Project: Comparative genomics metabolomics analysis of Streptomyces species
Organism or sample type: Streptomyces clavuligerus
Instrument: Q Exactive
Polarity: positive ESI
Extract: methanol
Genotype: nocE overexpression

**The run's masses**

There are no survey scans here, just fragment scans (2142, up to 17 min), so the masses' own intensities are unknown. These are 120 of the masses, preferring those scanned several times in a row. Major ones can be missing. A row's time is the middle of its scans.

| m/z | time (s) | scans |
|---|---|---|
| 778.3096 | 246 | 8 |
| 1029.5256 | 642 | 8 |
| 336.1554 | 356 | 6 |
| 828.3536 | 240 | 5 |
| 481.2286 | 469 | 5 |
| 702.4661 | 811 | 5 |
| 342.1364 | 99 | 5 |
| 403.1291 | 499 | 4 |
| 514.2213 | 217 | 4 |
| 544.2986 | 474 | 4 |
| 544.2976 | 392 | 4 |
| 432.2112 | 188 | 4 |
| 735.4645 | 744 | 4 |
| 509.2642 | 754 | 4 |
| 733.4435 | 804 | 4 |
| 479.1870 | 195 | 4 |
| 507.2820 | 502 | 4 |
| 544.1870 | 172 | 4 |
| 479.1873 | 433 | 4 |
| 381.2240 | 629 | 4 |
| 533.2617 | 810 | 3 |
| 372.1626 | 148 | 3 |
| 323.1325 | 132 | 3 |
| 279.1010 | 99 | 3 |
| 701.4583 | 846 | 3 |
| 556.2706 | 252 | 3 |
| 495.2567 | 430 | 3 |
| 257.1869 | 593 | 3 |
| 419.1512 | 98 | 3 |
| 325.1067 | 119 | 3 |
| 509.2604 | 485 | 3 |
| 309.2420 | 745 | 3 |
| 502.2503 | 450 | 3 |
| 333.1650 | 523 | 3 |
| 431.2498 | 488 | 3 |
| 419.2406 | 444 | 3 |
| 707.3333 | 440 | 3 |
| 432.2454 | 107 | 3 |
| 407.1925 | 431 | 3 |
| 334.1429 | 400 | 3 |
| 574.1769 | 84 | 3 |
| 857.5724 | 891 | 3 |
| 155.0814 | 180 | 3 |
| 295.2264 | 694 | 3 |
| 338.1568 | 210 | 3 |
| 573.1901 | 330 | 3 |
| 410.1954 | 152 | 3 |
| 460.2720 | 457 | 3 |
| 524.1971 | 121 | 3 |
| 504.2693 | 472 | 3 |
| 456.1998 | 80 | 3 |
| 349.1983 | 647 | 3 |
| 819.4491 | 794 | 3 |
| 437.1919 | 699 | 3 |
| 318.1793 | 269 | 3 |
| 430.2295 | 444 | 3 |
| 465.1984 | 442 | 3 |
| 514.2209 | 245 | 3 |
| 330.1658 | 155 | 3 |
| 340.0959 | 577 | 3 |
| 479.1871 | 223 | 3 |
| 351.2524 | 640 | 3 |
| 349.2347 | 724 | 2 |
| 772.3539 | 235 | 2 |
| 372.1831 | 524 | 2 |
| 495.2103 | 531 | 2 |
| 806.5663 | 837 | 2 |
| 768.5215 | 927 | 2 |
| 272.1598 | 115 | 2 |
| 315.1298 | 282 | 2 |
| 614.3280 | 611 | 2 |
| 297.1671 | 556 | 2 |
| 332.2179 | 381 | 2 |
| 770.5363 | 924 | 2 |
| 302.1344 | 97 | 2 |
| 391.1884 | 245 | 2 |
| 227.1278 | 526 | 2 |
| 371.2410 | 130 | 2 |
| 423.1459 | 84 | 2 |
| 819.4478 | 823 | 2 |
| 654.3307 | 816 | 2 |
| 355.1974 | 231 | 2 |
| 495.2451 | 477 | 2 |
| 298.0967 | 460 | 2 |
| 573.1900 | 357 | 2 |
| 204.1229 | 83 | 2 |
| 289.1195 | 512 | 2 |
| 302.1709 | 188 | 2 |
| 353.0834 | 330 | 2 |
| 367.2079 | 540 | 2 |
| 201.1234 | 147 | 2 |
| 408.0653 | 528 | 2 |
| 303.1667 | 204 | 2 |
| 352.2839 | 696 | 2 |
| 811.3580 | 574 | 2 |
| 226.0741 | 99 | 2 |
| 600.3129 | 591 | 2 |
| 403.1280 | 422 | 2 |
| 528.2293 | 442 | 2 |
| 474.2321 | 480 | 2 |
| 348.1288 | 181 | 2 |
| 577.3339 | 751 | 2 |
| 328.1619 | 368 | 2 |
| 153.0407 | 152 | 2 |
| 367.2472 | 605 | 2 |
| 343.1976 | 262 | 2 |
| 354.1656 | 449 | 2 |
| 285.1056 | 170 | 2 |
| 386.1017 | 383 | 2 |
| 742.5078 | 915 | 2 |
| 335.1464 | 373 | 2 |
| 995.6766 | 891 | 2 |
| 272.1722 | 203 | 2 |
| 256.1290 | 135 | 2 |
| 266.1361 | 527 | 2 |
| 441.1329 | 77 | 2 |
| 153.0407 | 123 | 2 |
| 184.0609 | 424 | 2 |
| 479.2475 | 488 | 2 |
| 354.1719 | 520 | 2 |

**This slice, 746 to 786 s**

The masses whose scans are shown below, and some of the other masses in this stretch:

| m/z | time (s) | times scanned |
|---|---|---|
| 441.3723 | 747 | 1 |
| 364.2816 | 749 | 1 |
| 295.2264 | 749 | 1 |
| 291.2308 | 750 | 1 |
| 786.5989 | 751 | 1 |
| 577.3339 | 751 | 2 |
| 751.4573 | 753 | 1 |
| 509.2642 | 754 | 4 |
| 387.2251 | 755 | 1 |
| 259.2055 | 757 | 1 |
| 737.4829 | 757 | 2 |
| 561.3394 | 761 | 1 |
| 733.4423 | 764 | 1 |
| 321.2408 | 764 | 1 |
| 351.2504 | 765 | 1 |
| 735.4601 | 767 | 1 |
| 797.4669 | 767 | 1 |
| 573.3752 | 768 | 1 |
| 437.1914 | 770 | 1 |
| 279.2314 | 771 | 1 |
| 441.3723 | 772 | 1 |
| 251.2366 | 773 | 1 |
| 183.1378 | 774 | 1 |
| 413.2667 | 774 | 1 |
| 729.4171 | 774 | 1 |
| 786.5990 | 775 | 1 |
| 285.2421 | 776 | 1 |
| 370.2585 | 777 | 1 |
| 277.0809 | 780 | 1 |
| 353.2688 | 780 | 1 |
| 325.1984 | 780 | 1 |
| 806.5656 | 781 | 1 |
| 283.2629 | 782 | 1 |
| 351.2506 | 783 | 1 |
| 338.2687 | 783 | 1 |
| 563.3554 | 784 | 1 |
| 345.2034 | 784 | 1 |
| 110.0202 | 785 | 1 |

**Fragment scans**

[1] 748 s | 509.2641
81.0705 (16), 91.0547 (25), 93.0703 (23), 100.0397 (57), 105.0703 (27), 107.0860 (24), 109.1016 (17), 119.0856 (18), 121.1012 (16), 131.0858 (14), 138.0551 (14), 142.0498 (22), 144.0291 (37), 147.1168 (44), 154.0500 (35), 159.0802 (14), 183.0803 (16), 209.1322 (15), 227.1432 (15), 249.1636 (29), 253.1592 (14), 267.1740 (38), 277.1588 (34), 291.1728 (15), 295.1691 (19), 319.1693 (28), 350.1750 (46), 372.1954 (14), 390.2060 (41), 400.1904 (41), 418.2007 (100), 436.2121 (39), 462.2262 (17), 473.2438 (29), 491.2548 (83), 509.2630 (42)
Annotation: Ion formula C29H37N2O6+; adduct and structure open. (p = 0.94).
Peak assignments: 81.0705 C6H9+; 91.0547 C7H7+; 93.0703 C7H9+; 100.0397 C4H6NO2+; 105.0703 C8H9+; 107.0860 C8H11+; 109.1016 C8H13+; 119.0856 C9H11+; 121.1012 C9H13+; 131.0858 C10H11+; 138.0551 C7H8NO2+; 142.0498 C6H8NO3+; 144.0291 C5H6NO4+; 147.1168 C11H15+; 154.0500 C7H8NO3+; 159.0802 C11H11O+; 183.0803 C13H11O+; 209.1322 C16H17+; 227.1432 C16H19O+; 249.1636 C19H21+; 253.1592 C18H21O+; 267.1740 C19H23O+; 277.1588 C20H21O+; 295.1691 C20H23O2+; 319.1693 C22H23O2+; 350.1750 C22H24NO3+; 372.1954 C25H26NO2+; 390.2060 C25H28NO3+; 400.1904 C26H26NO3+; 418.2007 C26H28NO4+ (C3H9NO2 lost); 436.2121 C26H30NO5+ (C3H7NO lost); 473.2438 C29H33N2O4+ (2 H2O lost); 491.2548 C29H35N2O5+ (H2O lost); 509.2630 precursor

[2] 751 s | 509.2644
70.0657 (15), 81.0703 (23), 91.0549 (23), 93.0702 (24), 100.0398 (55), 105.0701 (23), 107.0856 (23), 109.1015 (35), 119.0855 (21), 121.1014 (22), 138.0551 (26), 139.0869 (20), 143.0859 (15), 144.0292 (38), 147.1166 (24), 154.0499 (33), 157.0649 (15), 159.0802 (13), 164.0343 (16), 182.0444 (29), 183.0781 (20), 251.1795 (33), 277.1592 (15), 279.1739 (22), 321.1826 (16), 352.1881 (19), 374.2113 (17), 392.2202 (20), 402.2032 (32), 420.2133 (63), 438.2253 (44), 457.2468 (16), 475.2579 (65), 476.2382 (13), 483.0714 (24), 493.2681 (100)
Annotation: Ion formula C29H37N2O6+; adduct and structure open. (p = 0.99). Likely class: Prenol lipids.
Peak assignments: 70.0657 C4H8N+; 81.0703 C6H9+; 91.0549 C7H7+; 93.0702 C7H9+; 100.0398 C4H6NO2+; 105.0701 C8H9+; 107.0856 C8H11+; 109.1015 C8H13+; 119.0855 C9H11+; 121.1014 C9H13+; 138.0551 C7H8NO2+; 139.0869 C7H11N2O+; 143.0859 C11H11+; 144.0292 C5H6NO4+; 147.1166 C11H15+; 154.0499 C7H8NO3+; 157.0649 C11H9O+; 159.0802 C11H11O+; 164.0343 C8H6NO3+; 182.0444 C8H8NO4+; 251.1795 C19H23+; 277.1592 C20H21O+; 321.1826 C17H25N2O4+; 352.1881 C19H28O6+•; 374.2113 C25H28NO2+; 392.2202 C22H32O6+•; 402.2032 C23H30O6+•; 457.2468 C26H35NO6+•

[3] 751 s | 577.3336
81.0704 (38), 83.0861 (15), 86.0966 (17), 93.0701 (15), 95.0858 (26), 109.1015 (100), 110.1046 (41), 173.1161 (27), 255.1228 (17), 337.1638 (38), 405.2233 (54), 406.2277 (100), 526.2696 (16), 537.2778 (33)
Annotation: By mass alone: 109.1015 C8H13+, 95.0858 C7H11+, 93.0701 C7H9+, 86.0966 C5H12N+, 83.0861 C6H11+, 81.0704 C6H9+.

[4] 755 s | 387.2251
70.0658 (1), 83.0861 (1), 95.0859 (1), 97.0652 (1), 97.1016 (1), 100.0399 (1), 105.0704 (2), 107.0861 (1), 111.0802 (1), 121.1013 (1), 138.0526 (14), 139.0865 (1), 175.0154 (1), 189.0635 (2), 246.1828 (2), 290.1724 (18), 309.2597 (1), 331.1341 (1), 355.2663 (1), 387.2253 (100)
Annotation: Ion formula probably C20H32N2NaO4+. (p = 0.51).
Peak assignments: 70.0658 C4H8N+; 83.0861 C6H11+; 95.0859 C7H11+; 97.1016 C7H13+; 105.0704 C8H9+; 138.0526 C5H9NNaO2+; 139.0865 C7H11N2O+; 189.0635 C8H10N2NaO2+; 246.1828 C14H25NNaO+; 290.1724 C15H25NNaO3+ (C5H7NO lost); 387.2253 precursor

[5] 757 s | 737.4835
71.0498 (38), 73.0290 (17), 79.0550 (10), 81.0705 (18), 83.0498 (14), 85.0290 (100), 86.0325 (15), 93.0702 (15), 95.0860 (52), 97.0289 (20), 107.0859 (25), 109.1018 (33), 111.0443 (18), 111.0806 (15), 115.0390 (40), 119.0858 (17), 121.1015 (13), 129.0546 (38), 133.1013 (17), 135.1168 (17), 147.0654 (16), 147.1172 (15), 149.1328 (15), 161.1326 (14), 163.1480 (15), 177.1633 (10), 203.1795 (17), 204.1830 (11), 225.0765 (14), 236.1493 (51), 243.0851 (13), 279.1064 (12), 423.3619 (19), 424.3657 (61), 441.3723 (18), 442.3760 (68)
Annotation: C41H69O11+; most likely C41H68O11 as [M+H]+. No structure assigned. (p = 0.99). Likely class: Prenol lipids.
Peak assignments: 71.0498 C4H7O+; 73.0290 C3H5O2+; 79.0550 C6H7+; 81.0705 C6H9+; 83.0498 C5H7O+; 85.0290 C4H5O2+; 93.0702 C7H9+; 95.0860 C7H11+; 97.0289 C5H5O2+; 107.0859 C8H11+; 109.1018 C8H13+; 111.0443 C6H7O2+; 111.0806 C7H11O+; 115.0390 C5H7O3+; 119.0858 C9H11+; 121.1015 C9H13+; 129.0546 C6H9O3+; 133.1013 C10H13+; 135.1168 C10H15+; 147.0654 C6H11O4+; 147.1172 C11H15+; 149.1328 C11H17+; 161.1326 C12H17+; 163.1480 C12H19+; 177.1633 C13H21+; 203.1795 C15H23+; 225.0765 C11H13O5+; 423.3619 C30H47O+; 441.3723 C30H49O2+
Possible structures for C41H68O11 [M+H]+ (probability): CC1OC(OC2C(OC3CCC4(C)C(CCC5(C)C4CC=C4C6CC(C)(C)CC(O)C6(C)CCC45C)C3(C)CO)OCC(O)C2O)C(O)C(O)C1O (in silico) (0.09); C=C(C)C=CCC(C)(O)C1CCC2(C)C1C(OC1OC(C)C(O)C(O)C1O)CC1C3(C)CCC(OC4OC(CO)C(O)C4O)C(C)(C)C3CCC12C (0.04); other (0.87)

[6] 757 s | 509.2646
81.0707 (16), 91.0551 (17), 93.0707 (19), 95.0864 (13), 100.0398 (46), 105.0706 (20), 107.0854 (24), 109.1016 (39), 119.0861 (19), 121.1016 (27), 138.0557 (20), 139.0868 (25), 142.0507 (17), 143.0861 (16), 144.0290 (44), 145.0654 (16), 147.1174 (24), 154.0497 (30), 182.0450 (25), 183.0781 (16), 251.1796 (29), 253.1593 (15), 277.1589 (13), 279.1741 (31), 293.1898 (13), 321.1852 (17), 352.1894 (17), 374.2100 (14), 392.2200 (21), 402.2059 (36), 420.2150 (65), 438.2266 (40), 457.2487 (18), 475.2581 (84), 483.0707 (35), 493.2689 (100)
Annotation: Ion formula C29H37N2O6+; adduct and structure open. (p = 0.99). Likely class: Prenol lipids.
Peak assignments: 81.0707 C6H9+; 91.0551 C7H7+; 93.0707 C7H9+; 95.0864 C7H11+; 100.0398 C4H6NO2+; 105.0706 C8H9+; 107.0854 C8H11+; 109.1016 C8H13+; 119.0861 C9H11+; 121.1016 C9H13+; 138.0557 C7H8NO2+; 139.0868 C7H11N2O+; 142.0507 C6H8NO3+; 143.0861 C11H11+; 144.0290 C5H6NO4+; 145.0654 C10H9O+; 147.1174 C11H15+; 154.0497 C7H8NO3+; 182.0450 C8H8NO4+; 251.1796 C19H23+; 253.1593 C18H21O+; 277.1589 C20H21O+; 279.1741 C20H23O+; 293.1898 C21H25O+; 321.1852 C22H25O2+; 352.1894 C19H28O6+•; 374.2100 C22H30O5+•; 392.2200 C22H32O6+•; 402.2059 C26H28NO3+

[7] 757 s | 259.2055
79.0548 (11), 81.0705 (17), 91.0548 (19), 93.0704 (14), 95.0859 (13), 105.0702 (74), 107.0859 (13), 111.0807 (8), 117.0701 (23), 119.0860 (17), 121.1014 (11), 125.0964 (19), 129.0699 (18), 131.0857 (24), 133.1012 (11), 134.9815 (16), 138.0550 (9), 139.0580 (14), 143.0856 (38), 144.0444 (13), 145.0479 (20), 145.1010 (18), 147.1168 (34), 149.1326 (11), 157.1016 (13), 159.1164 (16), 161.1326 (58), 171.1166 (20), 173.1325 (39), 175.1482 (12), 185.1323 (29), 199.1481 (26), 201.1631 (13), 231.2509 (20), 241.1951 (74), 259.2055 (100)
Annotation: Ion formula C18H27O+; adduct and structure open. (p = 1.00). Likely class: Fatty Acyls.
Peak assignments: 79.0548 C6H7+; 81.0705 C6H9+; 91.0548 C7H7+; 93.0704 C7H9+; 95.0859 C7H11+; 105.0702 C8H9+; 107.0859 C8H11+; 111.0807 C7H11O+; 117.0701 C9H9+; 119.0860 C9H11+; 121.1014 C9H13+; 125.0964 C8H13O+; 129.0699 C10H9+; 131.0857 C10H11+; 133.1012 C10H13+; 143.0856 C11H11+; 145.1010 C11H13+; 147.1168 C11H15+; 149.1326 C11H17+; 157.1016 C12H13+; 159.1164 C12H15+; 161.1326 C12H17+ (C6H10O lost); 171.1166 C13H15+ (C5H12O lost); 173.1325 C13H17+ (C5H10O lost); 175.1482 C13H19+ (C5H8O lost); 185.1323 C14H17+ (C4H10O lost); 199.1481 C15H19+ (C3H8O lost); 241.1951 C18H25+ (H2O lost); 259.2055 precursor

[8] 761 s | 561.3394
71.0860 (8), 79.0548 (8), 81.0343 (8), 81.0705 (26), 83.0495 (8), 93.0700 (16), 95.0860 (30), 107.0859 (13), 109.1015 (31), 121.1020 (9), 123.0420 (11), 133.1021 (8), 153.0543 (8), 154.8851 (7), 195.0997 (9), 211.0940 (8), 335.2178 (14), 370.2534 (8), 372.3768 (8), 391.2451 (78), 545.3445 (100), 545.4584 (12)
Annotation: By mass alone: 121.1020 C9H13+, 109.1015 C8H13+, 107.0859 C8H11+, 95.0860 C7H11+, 93.0700 C7H9+, 83.0495 C5H7O+, 81.0705 C6H9+, 79.0548 C6H7+, 71.0860 C5H11+.

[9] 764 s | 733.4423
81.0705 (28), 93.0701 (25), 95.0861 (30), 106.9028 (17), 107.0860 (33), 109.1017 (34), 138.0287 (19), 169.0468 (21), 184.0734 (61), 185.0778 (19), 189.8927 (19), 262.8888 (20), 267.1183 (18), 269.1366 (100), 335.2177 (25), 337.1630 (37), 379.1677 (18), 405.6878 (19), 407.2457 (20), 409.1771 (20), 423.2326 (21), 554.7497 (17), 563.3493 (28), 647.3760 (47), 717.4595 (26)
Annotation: By mass alone: 109.1017 C8H13+, 107.0860 C8H11+, 95.0861 C7H11+, 93.0701 C7H9+, 81.0705 C6H9+.

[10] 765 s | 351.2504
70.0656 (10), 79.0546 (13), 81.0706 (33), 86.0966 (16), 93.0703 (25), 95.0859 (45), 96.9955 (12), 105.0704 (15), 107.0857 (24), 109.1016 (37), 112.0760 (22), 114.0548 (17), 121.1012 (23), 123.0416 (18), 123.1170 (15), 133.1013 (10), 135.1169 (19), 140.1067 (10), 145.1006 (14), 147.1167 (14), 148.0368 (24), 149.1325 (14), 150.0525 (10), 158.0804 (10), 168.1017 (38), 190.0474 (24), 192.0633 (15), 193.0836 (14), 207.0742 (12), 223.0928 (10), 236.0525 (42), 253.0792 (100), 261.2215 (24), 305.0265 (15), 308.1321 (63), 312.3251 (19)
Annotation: By mass alone: 149.1325 C11H17+, 147.1167 C11H15+, 135.1169 C10H15+, 133.1013 C10H13+, 123.1170 C9H15+, 121.1012 C9H13+, 114.0548 C5H8NO2+, 112.0760 C6H10NO+, 109.1016 C8H13+, 107.0857 C8H11+, 105.0704 C8H9+, 95.0859 C7H11+, 93.0703 C7H9+, 86.0966 C5H12N+, 81.0706 C6H9+, 79.0546 C6H7+, 70.0656 C4H8N+.

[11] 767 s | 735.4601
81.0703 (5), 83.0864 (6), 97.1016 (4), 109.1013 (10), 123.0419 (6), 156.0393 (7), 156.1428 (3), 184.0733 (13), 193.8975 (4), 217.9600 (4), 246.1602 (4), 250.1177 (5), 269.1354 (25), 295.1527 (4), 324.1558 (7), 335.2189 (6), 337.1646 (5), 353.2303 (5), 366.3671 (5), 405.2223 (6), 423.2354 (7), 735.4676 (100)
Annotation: By mass alone: 109.1013 C8H13+, 97.1016 C7H13+, 81.0703 C6H9+.

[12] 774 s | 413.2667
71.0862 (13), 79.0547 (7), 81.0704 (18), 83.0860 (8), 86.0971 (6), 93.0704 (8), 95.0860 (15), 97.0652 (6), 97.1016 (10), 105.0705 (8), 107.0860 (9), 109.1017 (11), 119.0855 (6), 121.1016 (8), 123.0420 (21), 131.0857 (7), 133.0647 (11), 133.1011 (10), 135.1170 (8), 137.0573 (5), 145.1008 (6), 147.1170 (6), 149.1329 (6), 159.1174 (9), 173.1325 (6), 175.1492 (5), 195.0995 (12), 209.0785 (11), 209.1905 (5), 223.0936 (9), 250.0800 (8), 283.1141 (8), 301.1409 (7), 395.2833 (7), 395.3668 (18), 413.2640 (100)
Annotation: By mass alone: 173.1325 C13H17+, 159.1174 C12H15+, 149.1329 C11H17+, 147.1170 C11H15+, 135.1170 C10H15+, 133.1011 C10H13+, 131.0857 C10H11+, 121.1016 C9H13+, 119.0855 C9H11+, 109.1017 C8H13+, 107.0860 C8H11+, 105.0705 C8H9+, 97.1016 C7H13+, 97.0652 C6H9O+, 95.0860 C7H11+, 93.0704 C7H9+, 86.0971 C5H12N+, 83.0860 C6H11+, 81.0704 C6H9+, 79.0547 C6H7+, 71.0862 C5H11+.

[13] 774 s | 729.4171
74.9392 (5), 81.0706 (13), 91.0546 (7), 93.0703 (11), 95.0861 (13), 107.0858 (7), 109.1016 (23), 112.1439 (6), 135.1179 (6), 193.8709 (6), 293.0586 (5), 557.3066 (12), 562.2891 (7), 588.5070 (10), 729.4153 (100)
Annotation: By mass alone: 109.1016 C8H13+, 107.0858 C8H11+, 95.0861 C7H11+, 93.0703 C7H9+, 91.0546 C7H7+.

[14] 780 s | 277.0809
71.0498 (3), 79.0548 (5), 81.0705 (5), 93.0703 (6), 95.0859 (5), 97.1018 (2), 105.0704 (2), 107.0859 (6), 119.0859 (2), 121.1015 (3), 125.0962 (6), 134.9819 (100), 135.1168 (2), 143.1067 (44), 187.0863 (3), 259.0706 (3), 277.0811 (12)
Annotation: C9H19NaO6P+; most likely C9H19O6P as [M+Na]+. No structure assigned. (p = 0.82).
Peak assignments: 79.0548 C6H7+; 81.0705 C6H9+; 93.0703 C7H9+; 95.0859 C7H11+; 107.0859 C8H11+; 125.0962 C8H13O+; 134.9819 CH5NaO4P+; 143.1067 C8H15O2+; 277.0811 precursor

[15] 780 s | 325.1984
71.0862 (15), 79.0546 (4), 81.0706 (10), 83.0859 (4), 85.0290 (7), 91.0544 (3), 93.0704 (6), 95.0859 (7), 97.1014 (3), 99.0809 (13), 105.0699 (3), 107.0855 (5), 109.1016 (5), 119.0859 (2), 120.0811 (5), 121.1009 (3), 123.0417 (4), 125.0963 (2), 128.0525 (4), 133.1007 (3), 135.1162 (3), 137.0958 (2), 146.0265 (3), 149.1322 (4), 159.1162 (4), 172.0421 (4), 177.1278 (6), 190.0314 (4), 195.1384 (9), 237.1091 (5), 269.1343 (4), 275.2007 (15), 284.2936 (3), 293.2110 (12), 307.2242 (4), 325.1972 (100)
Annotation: By mass alone: 125.0963 C8H13O+, 121.1009 C9H13+, 120.0811 C8H10N+, 119.0859 C9H11+, 109.1016 C8H13+, 107.0855 C8H11+, 105.0699 C8H9+, 99.0809 C6H11O+, 97.1014 C7H13+, 95.0859 C7H11+, 93.0704 C7H9+, 91.0544 C7H7+, 85.0290 C4H5O2+, 83.0859 C6H11+, 79.0546 C6H7+, 71.0862 C5H11+.

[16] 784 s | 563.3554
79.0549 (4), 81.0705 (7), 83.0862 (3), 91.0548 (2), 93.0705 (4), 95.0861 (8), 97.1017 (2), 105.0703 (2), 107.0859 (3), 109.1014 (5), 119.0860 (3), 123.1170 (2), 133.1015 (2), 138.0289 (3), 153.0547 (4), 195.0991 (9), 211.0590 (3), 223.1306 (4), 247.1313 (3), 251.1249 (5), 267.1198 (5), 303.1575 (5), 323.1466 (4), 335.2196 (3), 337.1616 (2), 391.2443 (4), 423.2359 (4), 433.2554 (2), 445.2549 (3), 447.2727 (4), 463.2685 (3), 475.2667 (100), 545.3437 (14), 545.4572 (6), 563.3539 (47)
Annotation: By mass alone: 109.1014 C8H13+, 95.0861 C7H11+, 81.0705 C6H9+.

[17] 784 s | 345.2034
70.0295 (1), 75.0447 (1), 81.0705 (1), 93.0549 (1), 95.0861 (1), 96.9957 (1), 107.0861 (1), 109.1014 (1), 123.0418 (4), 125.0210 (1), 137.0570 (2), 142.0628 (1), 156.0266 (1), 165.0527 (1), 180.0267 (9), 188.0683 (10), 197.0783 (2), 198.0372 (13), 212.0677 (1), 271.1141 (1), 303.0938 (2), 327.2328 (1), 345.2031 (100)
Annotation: By mass alone: 109.1014 C8H13+, 107.0861 C8H11+, 95.0861 C7H11+, 93.0549 C3H9O3+, 81.0705 C6H9+.

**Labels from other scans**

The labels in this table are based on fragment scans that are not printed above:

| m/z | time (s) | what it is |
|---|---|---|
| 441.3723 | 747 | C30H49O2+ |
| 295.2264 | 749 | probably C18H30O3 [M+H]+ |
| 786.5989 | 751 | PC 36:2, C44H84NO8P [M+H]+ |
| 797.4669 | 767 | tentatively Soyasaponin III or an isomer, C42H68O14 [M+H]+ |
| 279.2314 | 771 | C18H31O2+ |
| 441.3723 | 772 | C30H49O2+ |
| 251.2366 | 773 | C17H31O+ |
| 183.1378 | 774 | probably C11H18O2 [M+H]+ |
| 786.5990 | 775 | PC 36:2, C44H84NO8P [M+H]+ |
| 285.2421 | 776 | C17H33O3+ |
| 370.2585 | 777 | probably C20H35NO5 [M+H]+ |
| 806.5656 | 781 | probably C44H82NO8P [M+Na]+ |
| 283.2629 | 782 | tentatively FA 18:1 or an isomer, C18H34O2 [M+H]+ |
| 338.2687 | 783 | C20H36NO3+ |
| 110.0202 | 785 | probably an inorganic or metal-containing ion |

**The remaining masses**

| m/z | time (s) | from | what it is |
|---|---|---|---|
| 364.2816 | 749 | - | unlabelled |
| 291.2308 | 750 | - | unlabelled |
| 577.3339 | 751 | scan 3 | unlabelled |
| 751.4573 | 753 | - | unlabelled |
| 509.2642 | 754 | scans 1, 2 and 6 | C29H37N2O6+ |
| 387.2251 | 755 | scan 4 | tentatively C20H32N2NaO4+ |
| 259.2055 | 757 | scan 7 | C18H27O+ |
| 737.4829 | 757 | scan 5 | probably C41H68O11 [M+H]+ |
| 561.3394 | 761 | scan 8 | unlabelled |
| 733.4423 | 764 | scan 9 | unlabelled |
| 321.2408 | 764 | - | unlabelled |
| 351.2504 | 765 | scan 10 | unlabelled |
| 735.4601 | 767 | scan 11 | unlabelled |
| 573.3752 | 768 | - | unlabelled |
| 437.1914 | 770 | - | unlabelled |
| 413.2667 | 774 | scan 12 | unlabelled |
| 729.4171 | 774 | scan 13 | unlabelled |
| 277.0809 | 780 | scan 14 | probably C9H19O6P [M+Na]+ |
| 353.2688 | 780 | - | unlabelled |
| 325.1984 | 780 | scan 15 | unlabelled |
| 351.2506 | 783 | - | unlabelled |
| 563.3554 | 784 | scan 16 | unlabelled |
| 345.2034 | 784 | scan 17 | unlabelled |